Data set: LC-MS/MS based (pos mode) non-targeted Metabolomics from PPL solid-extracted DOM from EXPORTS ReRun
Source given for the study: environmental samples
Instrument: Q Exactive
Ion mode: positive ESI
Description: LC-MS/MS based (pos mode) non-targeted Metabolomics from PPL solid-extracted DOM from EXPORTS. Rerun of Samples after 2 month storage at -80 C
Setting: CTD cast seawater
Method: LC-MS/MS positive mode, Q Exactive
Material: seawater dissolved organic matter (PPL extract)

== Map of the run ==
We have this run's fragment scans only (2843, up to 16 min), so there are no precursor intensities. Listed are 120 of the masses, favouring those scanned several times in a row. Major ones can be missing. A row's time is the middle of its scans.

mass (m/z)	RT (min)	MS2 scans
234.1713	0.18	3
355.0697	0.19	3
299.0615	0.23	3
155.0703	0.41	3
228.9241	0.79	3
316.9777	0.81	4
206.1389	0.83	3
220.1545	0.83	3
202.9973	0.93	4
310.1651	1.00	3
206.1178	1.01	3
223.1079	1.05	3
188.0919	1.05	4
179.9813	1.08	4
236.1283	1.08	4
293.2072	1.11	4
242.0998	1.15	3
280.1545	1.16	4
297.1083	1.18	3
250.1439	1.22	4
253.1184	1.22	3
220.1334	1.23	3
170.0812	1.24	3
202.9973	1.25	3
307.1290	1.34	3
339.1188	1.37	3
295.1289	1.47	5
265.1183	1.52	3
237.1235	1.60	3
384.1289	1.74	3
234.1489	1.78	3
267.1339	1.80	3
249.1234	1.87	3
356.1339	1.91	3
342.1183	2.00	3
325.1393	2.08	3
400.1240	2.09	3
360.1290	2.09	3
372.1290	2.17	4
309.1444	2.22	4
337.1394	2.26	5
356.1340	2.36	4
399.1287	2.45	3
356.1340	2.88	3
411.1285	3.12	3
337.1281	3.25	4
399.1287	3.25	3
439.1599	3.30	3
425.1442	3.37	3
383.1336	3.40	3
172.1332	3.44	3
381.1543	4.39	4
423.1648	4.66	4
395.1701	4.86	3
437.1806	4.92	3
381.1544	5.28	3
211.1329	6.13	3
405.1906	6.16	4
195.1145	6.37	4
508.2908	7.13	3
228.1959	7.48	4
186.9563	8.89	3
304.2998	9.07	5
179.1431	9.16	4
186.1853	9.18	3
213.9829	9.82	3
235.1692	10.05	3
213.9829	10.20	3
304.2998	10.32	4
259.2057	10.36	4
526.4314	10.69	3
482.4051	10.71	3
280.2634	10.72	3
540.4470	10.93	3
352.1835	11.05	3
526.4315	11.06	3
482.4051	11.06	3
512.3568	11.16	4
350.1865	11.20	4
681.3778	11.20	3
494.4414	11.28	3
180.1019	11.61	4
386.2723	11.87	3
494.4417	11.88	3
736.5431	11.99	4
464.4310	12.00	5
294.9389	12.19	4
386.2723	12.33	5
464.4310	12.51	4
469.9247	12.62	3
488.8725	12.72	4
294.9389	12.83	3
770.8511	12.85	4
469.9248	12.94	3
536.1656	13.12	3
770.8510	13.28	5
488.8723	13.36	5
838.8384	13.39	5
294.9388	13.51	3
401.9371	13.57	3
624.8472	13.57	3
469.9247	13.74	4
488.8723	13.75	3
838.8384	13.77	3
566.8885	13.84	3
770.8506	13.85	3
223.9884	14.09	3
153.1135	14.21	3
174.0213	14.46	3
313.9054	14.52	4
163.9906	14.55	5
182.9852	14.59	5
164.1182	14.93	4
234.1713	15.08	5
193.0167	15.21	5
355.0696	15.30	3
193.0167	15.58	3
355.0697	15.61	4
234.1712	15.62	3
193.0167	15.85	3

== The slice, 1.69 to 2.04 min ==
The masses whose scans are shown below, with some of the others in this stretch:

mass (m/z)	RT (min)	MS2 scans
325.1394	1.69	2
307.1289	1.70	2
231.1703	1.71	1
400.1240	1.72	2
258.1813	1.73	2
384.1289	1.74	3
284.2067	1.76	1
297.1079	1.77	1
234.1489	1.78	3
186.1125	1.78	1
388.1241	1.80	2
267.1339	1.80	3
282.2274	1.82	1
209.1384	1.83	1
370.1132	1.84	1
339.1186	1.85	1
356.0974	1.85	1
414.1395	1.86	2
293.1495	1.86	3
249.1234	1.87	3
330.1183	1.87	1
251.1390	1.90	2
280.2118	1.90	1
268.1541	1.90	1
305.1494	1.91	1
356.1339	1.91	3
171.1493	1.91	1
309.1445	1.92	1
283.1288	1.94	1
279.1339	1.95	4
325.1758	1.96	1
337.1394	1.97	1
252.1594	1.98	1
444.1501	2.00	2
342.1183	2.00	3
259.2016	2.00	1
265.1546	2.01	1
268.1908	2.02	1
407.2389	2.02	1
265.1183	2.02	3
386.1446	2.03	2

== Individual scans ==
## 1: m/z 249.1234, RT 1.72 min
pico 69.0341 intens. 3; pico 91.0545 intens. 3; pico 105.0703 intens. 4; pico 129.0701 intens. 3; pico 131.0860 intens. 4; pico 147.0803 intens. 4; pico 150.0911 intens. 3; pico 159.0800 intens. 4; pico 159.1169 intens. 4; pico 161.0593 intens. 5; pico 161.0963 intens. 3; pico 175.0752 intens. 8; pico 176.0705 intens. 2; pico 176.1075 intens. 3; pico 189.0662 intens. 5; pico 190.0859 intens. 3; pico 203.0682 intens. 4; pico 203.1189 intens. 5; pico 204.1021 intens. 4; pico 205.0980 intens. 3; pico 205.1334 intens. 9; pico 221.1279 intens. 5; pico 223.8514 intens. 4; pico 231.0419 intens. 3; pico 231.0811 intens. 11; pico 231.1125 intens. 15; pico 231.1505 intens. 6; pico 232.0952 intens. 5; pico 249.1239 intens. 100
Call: Ion formula C13H17N2O3+; adduct and structure open.
Fragment ions:
- 249.1239 = C13H17N2O3+ (precursor)
- 231.1125 = C13H15N2O2+ loss of H2O
- 205.1334 = C12H17N2O+ loss of CO2
- 205.0980 = C11H13N2O2+ loss of C2H4O
- 204.1021 = C12H14NO2+ loss of CH3NO
- 203.1189 = C12H15N2O+ loss of CH2O2
- 190.0859 = C11H12NO2+ loss of C2H5NO
- 189.0662 = C10H9N2O2+ loss of C3H8O
- 176.1075 = C11H14NO+ loss of C2H3NO2
- 176.0705 = C10H10NO2+ loss of C3H7NO
- 175.0752 = C11H11O2+ loss of C2H6N2O
- 161.0963 = C11H13O+ loss of C2H4N2O2
- 161.0593 = C10H9O2+ loss of C3H8N2O
- 159.1169 = C12H15+ loss of CH2N2O3
- 159.0800 = C11H11O+ loss of C2H6N2O2
- 150.0911 = C9H12NO+ loss of C4H5NO2
- 147.0803 = C10H11O+
- 131.0860 = C10H11+
- 129.0701 = C10H9+
- 105.0703 = C8H9+
- 91.0545 = C7H7+
- 69.0341 = C4H5O+

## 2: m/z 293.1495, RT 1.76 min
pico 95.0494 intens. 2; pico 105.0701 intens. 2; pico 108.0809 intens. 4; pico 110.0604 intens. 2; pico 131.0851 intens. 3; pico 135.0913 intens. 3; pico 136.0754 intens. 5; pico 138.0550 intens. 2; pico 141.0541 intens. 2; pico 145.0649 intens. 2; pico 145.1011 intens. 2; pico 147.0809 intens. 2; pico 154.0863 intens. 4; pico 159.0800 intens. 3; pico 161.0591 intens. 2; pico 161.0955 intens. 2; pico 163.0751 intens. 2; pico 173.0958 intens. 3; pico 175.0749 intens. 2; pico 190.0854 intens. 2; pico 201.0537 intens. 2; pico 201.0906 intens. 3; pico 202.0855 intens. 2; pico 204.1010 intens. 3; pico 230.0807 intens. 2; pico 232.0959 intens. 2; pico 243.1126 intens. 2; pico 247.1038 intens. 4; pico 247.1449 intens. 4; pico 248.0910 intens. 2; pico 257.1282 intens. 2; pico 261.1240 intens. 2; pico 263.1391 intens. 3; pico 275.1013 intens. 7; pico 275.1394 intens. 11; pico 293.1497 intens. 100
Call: C15H21N2O4+; most likely C15H20N2O4 as [M+H]+. No structure assigned.
Fragment ions:
- 293.1497 = C15H21N2O4+ (precursor)
- 275.1394 = C15H19N2O3+ loss of H2O
- 263.1391 = C14H19N2O3+ loss of CH2O
- 261.1240 = C14H17N2O3+ loss of CH4O
- 247.1449 = C14H19N2O2+ loss of CH2O2
- 243.1126 = C14H15N2O2+
- 201.0906 = C13H13O2+ loss of C2H8N2O2
- 175.0749 = C11H11O2+
- 173.0958 = C12H13O+
- 163.0751 = C10H11O2+
- 159.0800 = C11H11O+
- 154.0863 = C8H12NO2+
- 147.0809 = C10H11O+
- 145.1011 = C11H13+
- 145.0649 = C10H9O+
- 141.0541 = C7H9O3+
- 138.0550 = C7H8NO2+
- 136.0754 = C8H10NO+
- 135.0913 = C8H11N2+
- 131.0851 = C10H11+
- 110.0604 = C6H8NO+
- 108.0809 = C7H10N+
- 105.0701 = C8H9+
- 95.0494 = C6H7O+

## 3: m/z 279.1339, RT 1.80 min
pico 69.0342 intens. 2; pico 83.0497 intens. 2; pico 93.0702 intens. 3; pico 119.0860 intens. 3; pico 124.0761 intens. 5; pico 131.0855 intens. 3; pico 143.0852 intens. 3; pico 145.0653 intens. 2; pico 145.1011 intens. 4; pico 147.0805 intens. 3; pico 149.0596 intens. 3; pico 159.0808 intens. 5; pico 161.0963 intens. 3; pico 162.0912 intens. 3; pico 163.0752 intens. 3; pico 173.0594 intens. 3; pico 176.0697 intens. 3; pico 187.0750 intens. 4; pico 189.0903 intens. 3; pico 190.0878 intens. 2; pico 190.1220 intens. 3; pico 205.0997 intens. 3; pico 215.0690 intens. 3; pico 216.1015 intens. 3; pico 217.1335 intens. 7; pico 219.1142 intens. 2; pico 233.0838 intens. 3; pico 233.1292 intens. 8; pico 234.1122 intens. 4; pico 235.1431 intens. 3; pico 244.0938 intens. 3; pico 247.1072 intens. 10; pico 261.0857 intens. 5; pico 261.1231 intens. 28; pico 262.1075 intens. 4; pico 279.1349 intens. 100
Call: Ion formula probably C14H19N2O4+.

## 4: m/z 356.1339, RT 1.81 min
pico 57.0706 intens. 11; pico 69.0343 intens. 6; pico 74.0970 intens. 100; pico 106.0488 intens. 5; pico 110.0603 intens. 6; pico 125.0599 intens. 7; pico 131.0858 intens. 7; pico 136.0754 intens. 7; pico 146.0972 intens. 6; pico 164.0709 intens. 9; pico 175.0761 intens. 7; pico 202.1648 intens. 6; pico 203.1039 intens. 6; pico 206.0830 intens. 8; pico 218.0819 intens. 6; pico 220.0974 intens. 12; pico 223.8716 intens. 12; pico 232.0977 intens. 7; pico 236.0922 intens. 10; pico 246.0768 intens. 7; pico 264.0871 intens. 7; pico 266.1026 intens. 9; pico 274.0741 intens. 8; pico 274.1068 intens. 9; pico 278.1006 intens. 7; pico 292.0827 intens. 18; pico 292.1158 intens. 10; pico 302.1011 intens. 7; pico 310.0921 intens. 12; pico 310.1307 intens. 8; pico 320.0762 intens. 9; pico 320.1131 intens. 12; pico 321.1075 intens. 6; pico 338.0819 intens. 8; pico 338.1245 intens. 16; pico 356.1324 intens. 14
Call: Ion formula C16H22NO8+; adduct and structure open.
Fragment ions:
- 356.1324 = C16H22NO8+ (precursor)
- 338.1245 = C16H20NO7+ loss of H2O
- 320.1131 = C16H18NO6+ loss of 2 H2O
- 310.0921 = C14H16NO7+ loss of C2H6O
- 292.0827 = C14H14NO6+
- 266.1026 = C13H16NO5+ loss of C3H6O3
- 264.0871 = C13H14NO5+ loss of C3H8O3
- 246.0768 = C13H12NO4+
- 236.0922 = C12H14NO4+
- 232.0977 = C13H14NO3+
- 220.0974 = C12H14NO3+
- 218.0819 = C12H12NO3+
- 175.0761 = C11H11O2+
- 164.0709 = C9H10NO2+
- 146.0972 = C10H12N+
- 136.0754 = C8H10NO+
- 131.0858 = C10H11+
- 125.0599 = C7H9O2+
- 110.0603 = C6H8NO+
- 74.0970 = C4H12N+
- 69.0343 = C4H5O+
- 57.0706 = C4H9+

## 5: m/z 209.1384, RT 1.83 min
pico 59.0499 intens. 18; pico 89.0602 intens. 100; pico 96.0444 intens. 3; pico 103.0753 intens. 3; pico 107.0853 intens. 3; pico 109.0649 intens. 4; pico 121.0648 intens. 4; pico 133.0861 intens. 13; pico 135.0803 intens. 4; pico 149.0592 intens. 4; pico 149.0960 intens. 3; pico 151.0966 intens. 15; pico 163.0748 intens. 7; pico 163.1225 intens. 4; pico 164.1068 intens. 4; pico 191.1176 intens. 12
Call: C9H21O5+; most likely C9H20O5 as [M+H]+. No structure assigned.
Fragment ions:
- 151.0966 = C6H15O4+ loss of C3H6O
- 133.0861 = C6H13O3+ loss of C3H8O2
- 121.0648 = C8H9O+
- 89.0602 = C4H9O2+
- 59.0499 = C3H7O+
Possible structures for C9H20O5 [M+H]+ (probability):
- 0.05 2-[2-[2-(2-hydroxyethoxy)ethoxy]ethoxy]propan-1-ol, CC(CO)OCCOCCOCCO (in silico)
- 0.05 1-[2-[2-(2-hydroxyethoxy)ethoxy]ethoxy]propan-1-ol, CCC(O)OCCOCCOCCO
- 0.03 3-[2-[2-(2-hydroxyethoxy)ethoxy]ethoxy]propan-1-ol, OCCCOCCOCCOCCO (in silico)
- 0.87 something else

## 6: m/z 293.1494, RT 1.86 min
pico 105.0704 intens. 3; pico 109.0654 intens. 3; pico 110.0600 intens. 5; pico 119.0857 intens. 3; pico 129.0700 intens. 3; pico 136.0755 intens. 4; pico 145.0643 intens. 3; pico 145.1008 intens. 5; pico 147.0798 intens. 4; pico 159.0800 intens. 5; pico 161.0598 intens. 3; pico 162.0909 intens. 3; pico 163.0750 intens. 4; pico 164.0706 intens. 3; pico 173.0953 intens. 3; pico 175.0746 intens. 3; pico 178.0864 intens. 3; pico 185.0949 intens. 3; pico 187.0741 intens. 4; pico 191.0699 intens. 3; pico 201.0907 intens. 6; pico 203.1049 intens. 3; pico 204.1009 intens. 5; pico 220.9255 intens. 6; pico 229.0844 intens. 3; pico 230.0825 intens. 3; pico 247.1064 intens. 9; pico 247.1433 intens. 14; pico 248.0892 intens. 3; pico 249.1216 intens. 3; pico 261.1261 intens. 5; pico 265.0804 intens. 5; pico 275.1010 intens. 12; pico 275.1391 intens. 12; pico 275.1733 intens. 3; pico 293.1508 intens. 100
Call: Ion formula probably C15H21N2O4+. A better scan would help confirm this.

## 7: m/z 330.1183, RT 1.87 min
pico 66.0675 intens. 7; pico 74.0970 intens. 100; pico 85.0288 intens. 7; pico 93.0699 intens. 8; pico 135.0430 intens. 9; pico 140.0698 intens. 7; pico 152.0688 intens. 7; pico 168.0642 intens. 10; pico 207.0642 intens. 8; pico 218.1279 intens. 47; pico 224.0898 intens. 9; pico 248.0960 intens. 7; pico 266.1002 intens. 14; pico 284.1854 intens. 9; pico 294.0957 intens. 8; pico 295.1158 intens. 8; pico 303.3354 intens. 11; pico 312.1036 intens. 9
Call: Ion formula C14H20NO8+; adduct and structure open. Another ion of the same compound would help confirm this.
Fragment ions:
- 93.0699 = C7H9+
- 85.0288 = C4H5O2+
- 74.0970 = C4H12N+

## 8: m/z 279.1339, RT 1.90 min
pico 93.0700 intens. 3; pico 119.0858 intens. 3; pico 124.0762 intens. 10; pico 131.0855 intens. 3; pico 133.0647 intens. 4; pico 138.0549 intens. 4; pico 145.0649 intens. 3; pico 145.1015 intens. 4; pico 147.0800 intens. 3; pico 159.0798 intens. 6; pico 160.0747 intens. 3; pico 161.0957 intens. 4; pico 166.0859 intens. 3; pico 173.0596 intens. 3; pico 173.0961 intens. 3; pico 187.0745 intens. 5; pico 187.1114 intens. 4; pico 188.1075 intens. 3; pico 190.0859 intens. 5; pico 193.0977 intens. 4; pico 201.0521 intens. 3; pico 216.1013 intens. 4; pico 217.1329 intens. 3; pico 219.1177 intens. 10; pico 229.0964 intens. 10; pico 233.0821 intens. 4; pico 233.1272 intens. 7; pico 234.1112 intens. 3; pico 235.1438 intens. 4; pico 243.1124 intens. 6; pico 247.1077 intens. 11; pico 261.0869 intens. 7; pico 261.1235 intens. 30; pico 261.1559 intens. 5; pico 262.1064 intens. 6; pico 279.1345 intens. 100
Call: Ion formula probably C14H19N2O4+. A better scan would help confirm this.
Fragment ions:
- 279.1345 = C14H19N2O4+ (precursor)
- 261.1235 = C14H17N2O3+ loss of H2O
- 247.1077 = C13H15N2O3+ loss of CH4O
- 233.0821 = C13H13O4+ loss of CH6N2
- 193.0977 = C10H13N2O2+ loss of C4H6O2
- 190.0859 = C11H12NO2+ loss of C3H7NO2
- 188.1075 = C12H14NO+ loss of C2H5NO3
- 187.1114 = C13H15O+ loss of CH4N2O3
- 173.0961 = C12H13O+
- 173.0596 = C11H9O2+
- 166.0859 = C9H12NO2+
- 161.0957 = C11H13O+
- 147.0800 = C10H11O+
- 145.1015 = C11H13+
- 145.0649 = C10H9O+
- 138.0549 = C7H8NO2+
- 133.0647 = C9H9O+
- 131.0855 = C10H11+
- 124.0762 = C7H10NO+
- 119.0858 = C9H11+
- 93.0700 = C7H9+

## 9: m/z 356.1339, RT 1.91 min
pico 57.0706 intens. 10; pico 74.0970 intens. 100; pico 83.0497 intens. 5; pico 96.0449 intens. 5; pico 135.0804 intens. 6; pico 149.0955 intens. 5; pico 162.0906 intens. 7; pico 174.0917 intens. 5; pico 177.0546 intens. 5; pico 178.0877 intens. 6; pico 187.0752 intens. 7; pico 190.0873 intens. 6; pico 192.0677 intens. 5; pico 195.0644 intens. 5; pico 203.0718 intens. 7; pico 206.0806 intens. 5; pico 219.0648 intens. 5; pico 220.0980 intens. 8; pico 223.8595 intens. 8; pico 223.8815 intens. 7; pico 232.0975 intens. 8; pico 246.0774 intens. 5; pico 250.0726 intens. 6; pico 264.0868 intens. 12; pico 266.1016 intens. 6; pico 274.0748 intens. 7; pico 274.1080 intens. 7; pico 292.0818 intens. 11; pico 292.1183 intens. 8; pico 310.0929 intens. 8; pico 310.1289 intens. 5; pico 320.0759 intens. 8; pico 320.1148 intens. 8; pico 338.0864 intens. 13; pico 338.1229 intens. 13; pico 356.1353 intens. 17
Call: Ion formula C16H22NO8+; adduct and structure open.
Fragment ions:
- 356.1353 = C16H22NO8+ (precursor)
- 320.1148 = C16H18NO6+ loss of 2 H2O
- 310.1289 = C15H20NO6+ loss of CH2O2
- 310.0929 = C14H16NO7+ loss of C2H6O
- 292.1183 = C15H18NO5+ loss of CH2O2 + H2O
- 292.0818 = C14H14NO6+
- 274.1080 = C15H16NO4+
- 264.0868 = C13H14NO5+ loss of C3H8O3
- 250.0726 = C12H12NO5+
- 246.0774 = C13H12NO4+
- 232.0975 = C13H14NO3+
- 220.0980 = C12H14NO3+
- 203.0718 = C12H11O3+
- 190.0873 = C11H12NO2+
- 187.0752 = C12H11O2+
- 178.0877 = C10H12NO2+
- 177.0546 = C10H9O3+
- 174.0917 = C11H12NO+
- 135.0804 = C9H11O+
- 96.0449 = C5H6NO+
- 83.0497 = C5H7O+
- 74.0970 = C4H12N+
- 57.0706 = C4H9+

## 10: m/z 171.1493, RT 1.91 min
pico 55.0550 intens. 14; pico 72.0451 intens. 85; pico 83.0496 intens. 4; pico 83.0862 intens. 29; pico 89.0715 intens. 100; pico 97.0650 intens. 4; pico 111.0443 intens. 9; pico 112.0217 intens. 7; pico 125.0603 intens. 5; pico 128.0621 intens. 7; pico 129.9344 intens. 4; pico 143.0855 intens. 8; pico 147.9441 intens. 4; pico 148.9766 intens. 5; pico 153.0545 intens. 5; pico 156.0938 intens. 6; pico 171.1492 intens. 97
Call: C9H19N2O+; most likely C9H18N2O as [M+H]+. No structure assigned.
Fragment ions:
- 171.1492 = C9H19N2O+ (precursor)
- 97.0650 = C6H9O+ loss of C3H10N2
- 89.0715 = C3H9N2O+ loss of C6H10
- 83.0862 = C6H11+ loss of C3H8N2O
- 72.0451 = C3H6NO+ loss of C6H13N
- 55.0550 = C4H7+
Possible structures for C9H18N2O [M+H]+ (probability):
- 0.44 3-Cyclohexyl-1,1-dimethylurea, CN(C)C(=O)NC1CCCCC1
- 0.56 something else

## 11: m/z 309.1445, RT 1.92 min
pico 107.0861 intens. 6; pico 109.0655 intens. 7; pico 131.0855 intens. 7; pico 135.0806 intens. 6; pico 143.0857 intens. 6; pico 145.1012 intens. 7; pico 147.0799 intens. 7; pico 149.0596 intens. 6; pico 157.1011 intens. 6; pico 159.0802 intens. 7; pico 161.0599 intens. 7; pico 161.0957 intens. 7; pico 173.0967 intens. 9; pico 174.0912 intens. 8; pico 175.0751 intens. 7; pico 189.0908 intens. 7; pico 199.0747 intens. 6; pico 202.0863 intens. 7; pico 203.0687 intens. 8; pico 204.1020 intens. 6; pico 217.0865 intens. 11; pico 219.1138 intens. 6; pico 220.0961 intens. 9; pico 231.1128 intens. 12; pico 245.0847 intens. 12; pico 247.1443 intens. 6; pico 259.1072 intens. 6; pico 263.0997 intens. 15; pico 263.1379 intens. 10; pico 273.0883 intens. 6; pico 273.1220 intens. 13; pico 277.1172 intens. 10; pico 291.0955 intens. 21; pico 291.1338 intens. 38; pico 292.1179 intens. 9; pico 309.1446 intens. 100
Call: Ion formula probably C15H21N2O5+.
Fragment ions:
- 309.1446 = C15H21N2O5+ (precursor)
- 292.1179 = C15H18NO5+ loss of NH3
- 247.1443 = C14H19N2O2+ loss of CH2O3
- 231.1128 = C13H15N2O2+ loss of C2H6O3
- 219.1138 = C12H15N2O2+ loss of C3H6O3
- 217.0865 = C13H13O3+ loss of C2H8N2O2
- 204.1020 = C12H14NO2+
- 202.0863 = C12H12NO2+
- 189.0908 = C12H13O2+
- 175.0751 = C11H11O2+
- 174.0912 = C11H12NO+
- 173.0967 = C12H13O+
- 161.0957 = C11H13O+
- 161.0599 = C10H9O2+
- 159.0802 = C11H11O+
- 157.1011 = C12H13+
- 149.0596 = C9H9O2+
- 145.1012 = C11H13+
- 143.0857 = C11H11+
- 135.0806 = C9H11O+
- 131.0855 = C10H11+
- 109.0655 = C7H9O+
- 107.0861 = C8H11+

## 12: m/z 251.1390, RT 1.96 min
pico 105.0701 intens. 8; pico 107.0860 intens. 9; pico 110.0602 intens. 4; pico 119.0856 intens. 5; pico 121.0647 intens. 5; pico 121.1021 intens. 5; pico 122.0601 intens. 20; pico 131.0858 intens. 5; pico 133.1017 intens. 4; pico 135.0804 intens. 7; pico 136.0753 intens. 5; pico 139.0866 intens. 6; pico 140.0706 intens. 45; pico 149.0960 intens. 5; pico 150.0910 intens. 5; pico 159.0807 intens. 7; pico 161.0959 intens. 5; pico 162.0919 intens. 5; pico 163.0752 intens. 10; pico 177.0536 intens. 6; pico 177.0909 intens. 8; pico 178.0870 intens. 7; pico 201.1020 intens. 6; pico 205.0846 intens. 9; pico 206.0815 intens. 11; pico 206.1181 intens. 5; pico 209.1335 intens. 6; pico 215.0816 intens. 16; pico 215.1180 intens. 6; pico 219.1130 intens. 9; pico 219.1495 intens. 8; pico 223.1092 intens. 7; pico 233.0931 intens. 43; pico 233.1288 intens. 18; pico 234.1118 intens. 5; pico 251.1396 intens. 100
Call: Ion formula C13H19N2O3+; adduct and structure open.
Fragment ions:
- 251.1396 = C13H19N2O3+ (precursor)
- 233.1288 = C13H17N2O2+ loss of H2O
- 223.1092 = C11H15N2O3+ loss of C2H4
- 219.1130 = C12H15N2O2+ loss of CH4O
- 215.1180 = C13H15N2O+ loss of 2 H2O
- 206.1181 = C12H16NO2+ loss of CH3NO
- 206.0815 = C11H12NO3+ loss of C2H7N
- 201.1020 = C12H13N2O+
- 178.0870 = C10H12NO2+ loss of C3H7NO
- 177.0909 = C11H13O2+ loss of C2H6N2O
- 163.0752 = C10H11O2+ loss of C3H8N2O
- 162.0919 = C10H12NO+ loss of C3H7NO2
- 161.0959 = C11H13O+ loss of C2H6N2O2
- 159.0807 = C11H11O+ loss of C2H8N2O2
- 150.0910 = C9H12NO+
- 149.0960 = C10H13O+
- 140.0706 = C7H10NO2+
- 139.0866 = C7H11N2O+
- 136.0753 = C8H10NO+
- 135.0804 = C9H11O+
- 133.1017 = C10H13+
- 131.0858 = C10H11+
- 122.0601 = C7H8NO+
- 121.1021 = C9H13+
- 121.0647 = C8H9O+
- 119.0856 = C9H11+
- 110.0602 = C6H8NO+
- 107.0860 = C8H11+
- 105.0701 = C8H9+

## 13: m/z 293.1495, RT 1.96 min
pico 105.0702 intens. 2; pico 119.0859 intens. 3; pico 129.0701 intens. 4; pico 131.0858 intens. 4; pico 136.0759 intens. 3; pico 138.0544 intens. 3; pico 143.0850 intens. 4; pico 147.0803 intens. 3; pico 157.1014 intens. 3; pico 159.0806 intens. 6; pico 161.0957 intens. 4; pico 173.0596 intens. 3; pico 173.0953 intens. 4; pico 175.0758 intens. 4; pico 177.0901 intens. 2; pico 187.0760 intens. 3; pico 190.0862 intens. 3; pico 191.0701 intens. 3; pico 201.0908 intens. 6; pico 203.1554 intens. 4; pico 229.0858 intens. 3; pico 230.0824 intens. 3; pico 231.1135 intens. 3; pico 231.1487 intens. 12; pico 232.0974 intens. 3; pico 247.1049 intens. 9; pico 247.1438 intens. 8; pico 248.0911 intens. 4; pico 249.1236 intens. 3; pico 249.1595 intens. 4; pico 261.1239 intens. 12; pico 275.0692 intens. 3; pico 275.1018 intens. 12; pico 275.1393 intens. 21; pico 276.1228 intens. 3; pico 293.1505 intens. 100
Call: Ion formula probably C15H21N2O4+.
Fragment ions:
- 293.1505 = C15H21N2O4+ (precursor)
- 275.1393 = C15H19N2O3+ loss of H2O
- 261.1239 = C14H17N2O3+ loss of CH4O
- 249.1236 = C13H17N2O3+ loss of C2H4O
- 232.0974 = C13H14NO3+ loss of C2H7NO
- 231.1135 = C13H15N2O2+ loss of C2H6O2
- 230.0824 = C13H12NO3+
- 229.0858 = C14H13O3+
- 203.1554 = C13H19N2+ loss of C2H2O4
- 201.0908 = C13H13O2+ loss of C2H8N2O2
- 191.0701 = C11H11O3+
- 190.0862 = C11H12NO2+
- 187.0760 = C12H11O2+
- 175.0758 = C11H11O2+
- 173.0596 = C11H9O2+
- 161.0957 = C11H13O+
- 159.0806 = C11H11O+
- 157.1014 = C12H13+
- 147.0803 = C10H11O+
- 143.0850 = C11H11+
- 138.0544 = C7H8NO2+
- 136.0759 = C8H10NO+
- 131.0858 = C10H11+
- 129.0701 = C10H9+
- 119.0859 = C9H11+
- 105.0702 = C8H9+

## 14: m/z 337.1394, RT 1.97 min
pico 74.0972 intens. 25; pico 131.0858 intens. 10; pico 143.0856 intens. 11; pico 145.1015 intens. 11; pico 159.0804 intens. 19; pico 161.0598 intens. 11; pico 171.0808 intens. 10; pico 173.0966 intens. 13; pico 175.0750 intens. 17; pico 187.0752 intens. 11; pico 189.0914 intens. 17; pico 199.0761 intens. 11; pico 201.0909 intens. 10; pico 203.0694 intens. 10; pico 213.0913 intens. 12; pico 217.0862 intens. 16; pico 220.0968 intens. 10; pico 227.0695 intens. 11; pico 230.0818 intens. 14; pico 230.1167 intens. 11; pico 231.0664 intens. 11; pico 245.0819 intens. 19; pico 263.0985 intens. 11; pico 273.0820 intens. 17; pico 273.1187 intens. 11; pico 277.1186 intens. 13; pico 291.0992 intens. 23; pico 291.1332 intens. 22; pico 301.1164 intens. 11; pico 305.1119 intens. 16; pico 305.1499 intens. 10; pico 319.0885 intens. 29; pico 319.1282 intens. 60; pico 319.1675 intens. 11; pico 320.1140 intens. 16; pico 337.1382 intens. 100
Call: Precursor loses NH3 to 320.1140, C2H6O to 291.0992, C2H4O2 to 277.1186. Low-mass fragments fit 159.0804 C11H11O+, 145.1015 C11H13+, 143.0856 C11H11+, 131.0858 C10H11+.

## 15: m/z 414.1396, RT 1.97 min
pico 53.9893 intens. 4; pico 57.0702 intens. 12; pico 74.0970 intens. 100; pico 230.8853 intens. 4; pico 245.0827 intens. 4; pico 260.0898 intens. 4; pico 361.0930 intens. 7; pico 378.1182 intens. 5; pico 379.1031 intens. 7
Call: Ranked ion formulas (unconfirmed): C18H24NO10+ 0.89. If C18H24NO10+: fragment formulas: 379.1031 C18H19O9+, 361.0930 C18H17O8+, 57.0702 C4H9+.

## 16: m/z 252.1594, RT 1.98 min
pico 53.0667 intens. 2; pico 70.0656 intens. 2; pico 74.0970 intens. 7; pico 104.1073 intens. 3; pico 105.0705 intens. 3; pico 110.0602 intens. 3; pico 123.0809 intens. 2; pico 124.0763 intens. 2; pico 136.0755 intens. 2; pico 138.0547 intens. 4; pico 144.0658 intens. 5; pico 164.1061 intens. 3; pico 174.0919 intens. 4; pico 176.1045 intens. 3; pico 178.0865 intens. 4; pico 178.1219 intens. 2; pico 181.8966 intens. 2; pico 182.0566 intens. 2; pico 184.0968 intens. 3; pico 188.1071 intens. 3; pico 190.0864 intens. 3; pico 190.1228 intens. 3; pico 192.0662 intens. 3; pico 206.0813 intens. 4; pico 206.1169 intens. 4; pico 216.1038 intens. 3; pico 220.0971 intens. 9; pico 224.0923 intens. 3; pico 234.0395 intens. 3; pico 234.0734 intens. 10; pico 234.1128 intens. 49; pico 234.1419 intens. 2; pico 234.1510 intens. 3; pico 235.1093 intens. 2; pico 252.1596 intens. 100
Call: Ion formula probably C14H22NO3+.

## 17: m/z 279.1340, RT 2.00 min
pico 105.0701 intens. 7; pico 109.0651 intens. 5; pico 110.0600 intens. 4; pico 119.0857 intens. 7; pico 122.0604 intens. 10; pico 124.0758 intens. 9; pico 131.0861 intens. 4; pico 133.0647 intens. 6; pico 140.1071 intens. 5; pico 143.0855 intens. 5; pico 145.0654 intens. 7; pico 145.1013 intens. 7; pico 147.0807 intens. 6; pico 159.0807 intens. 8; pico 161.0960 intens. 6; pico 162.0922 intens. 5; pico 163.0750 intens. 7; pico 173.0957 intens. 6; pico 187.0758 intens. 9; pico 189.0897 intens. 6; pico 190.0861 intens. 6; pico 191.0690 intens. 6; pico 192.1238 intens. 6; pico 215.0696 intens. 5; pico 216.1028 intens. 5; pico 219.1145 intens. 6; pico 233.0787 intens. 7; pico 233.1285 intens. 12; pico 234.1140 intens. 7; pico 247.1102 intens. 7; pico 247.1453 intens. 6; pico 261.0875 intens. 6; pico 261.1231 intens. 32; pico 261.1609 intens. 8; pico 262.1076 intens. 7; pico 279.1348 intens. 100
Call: Ion formula probably C14H19N2O4+.
Fragment ions:
- 279.1348 = C14H19N2O4+ (precursor)
- 262.1076 = C14H16NO4+ loss of NH3
- 234.1140 = C13H16NO3+ loss of CH3NO
- 233.1285 = C13H17N2O2+ loss of CH2O2
- 216.1028 = C13H14NO2+ loss of CH5NO2
- 190.0861 = C11H12NO2+ loss of C3H7NO2
- 187.0758 = C12H11O2+ loss of C2H8N2O2
- 173.0957 = C12H13O+
- 163.0750 = C10H11O2+
- 162.0922 = C10H12NO+
- 161.0960 = C11H13O+
- 159.0807 = C11H11O+
- 147.0807 = C10H11O+
- 145.1013 = C11H13+
- 145.0654 = C10H9O+
- 143.0855 = C11H11+
- 140.1071 = C8H14NO+
- 133.0647 = C9H9O+
- 131.0861 = C10H11+
- 124.0758 = C7H10NO+
- 122.0604 = C7H8NO+
- 119.0857 = C9H11+
- 110.0600 = C6H8NO+
- 109.0651 = C7H9O+
- 105.0701 = C8H9+

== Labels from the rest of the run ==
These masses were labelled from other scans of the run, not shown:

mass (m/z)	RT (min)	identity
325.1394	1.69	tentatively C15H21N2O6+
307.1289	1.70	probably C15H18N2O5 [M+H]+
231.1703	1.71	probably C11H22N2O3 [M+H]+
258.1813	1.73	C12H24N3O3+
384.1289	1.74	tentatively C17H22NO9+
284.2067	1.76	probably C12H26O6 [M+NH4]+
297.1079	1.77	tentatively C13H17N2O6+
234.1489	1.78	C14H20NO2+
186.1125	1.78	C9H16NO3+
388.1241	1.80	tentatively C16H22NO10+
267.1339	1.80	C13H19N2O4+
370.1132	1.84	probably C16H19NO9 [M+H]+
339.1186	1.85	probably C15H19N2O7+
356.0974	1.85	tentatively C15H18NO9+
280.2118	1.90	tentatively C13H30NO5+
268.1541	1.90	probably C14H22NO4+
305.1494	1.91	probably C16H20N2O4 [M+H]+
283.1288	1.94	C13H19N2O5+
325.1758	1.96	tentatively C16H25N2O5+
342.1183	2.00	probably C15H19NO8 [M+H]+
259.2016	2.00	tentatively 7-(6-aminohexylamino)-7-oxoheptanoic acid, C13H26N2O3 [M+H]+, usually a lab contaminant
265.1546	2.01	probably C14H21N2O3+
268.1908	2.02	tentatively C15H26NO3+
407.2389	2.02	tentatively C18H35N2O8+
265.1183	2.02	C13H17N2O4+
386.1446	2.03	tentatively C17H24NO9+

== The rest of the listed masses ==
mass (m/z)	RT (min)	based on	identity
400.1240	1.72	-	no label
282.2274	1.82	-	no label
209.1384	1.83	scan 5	probably C9H20O5 [M+H]+
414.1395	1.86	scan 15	no label
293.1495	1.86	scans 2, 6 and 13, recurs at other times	probably C15H20N2O4 [M+H]+ (perhaps background, or a peak's tail)
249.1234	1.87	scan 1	C13H17N2O3+
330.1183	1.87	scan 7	probably C14H20NO8+
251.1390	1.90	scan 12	C13H19N2O3+
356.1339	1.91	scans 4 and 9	C16H22NO8+
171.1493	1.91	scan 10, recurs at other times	probably C9H18N2O [M+H]+ (perhaps background, or a peak's tail)
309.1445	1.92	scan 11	tentatively C15H21N2O5+
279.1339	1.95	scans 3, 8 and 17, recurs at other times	tentatively C14H19N2O4+ (perhaps background, or a peak's tail)
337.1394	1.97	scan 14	no label
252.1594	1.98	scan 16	tentatively C14H22NO3+
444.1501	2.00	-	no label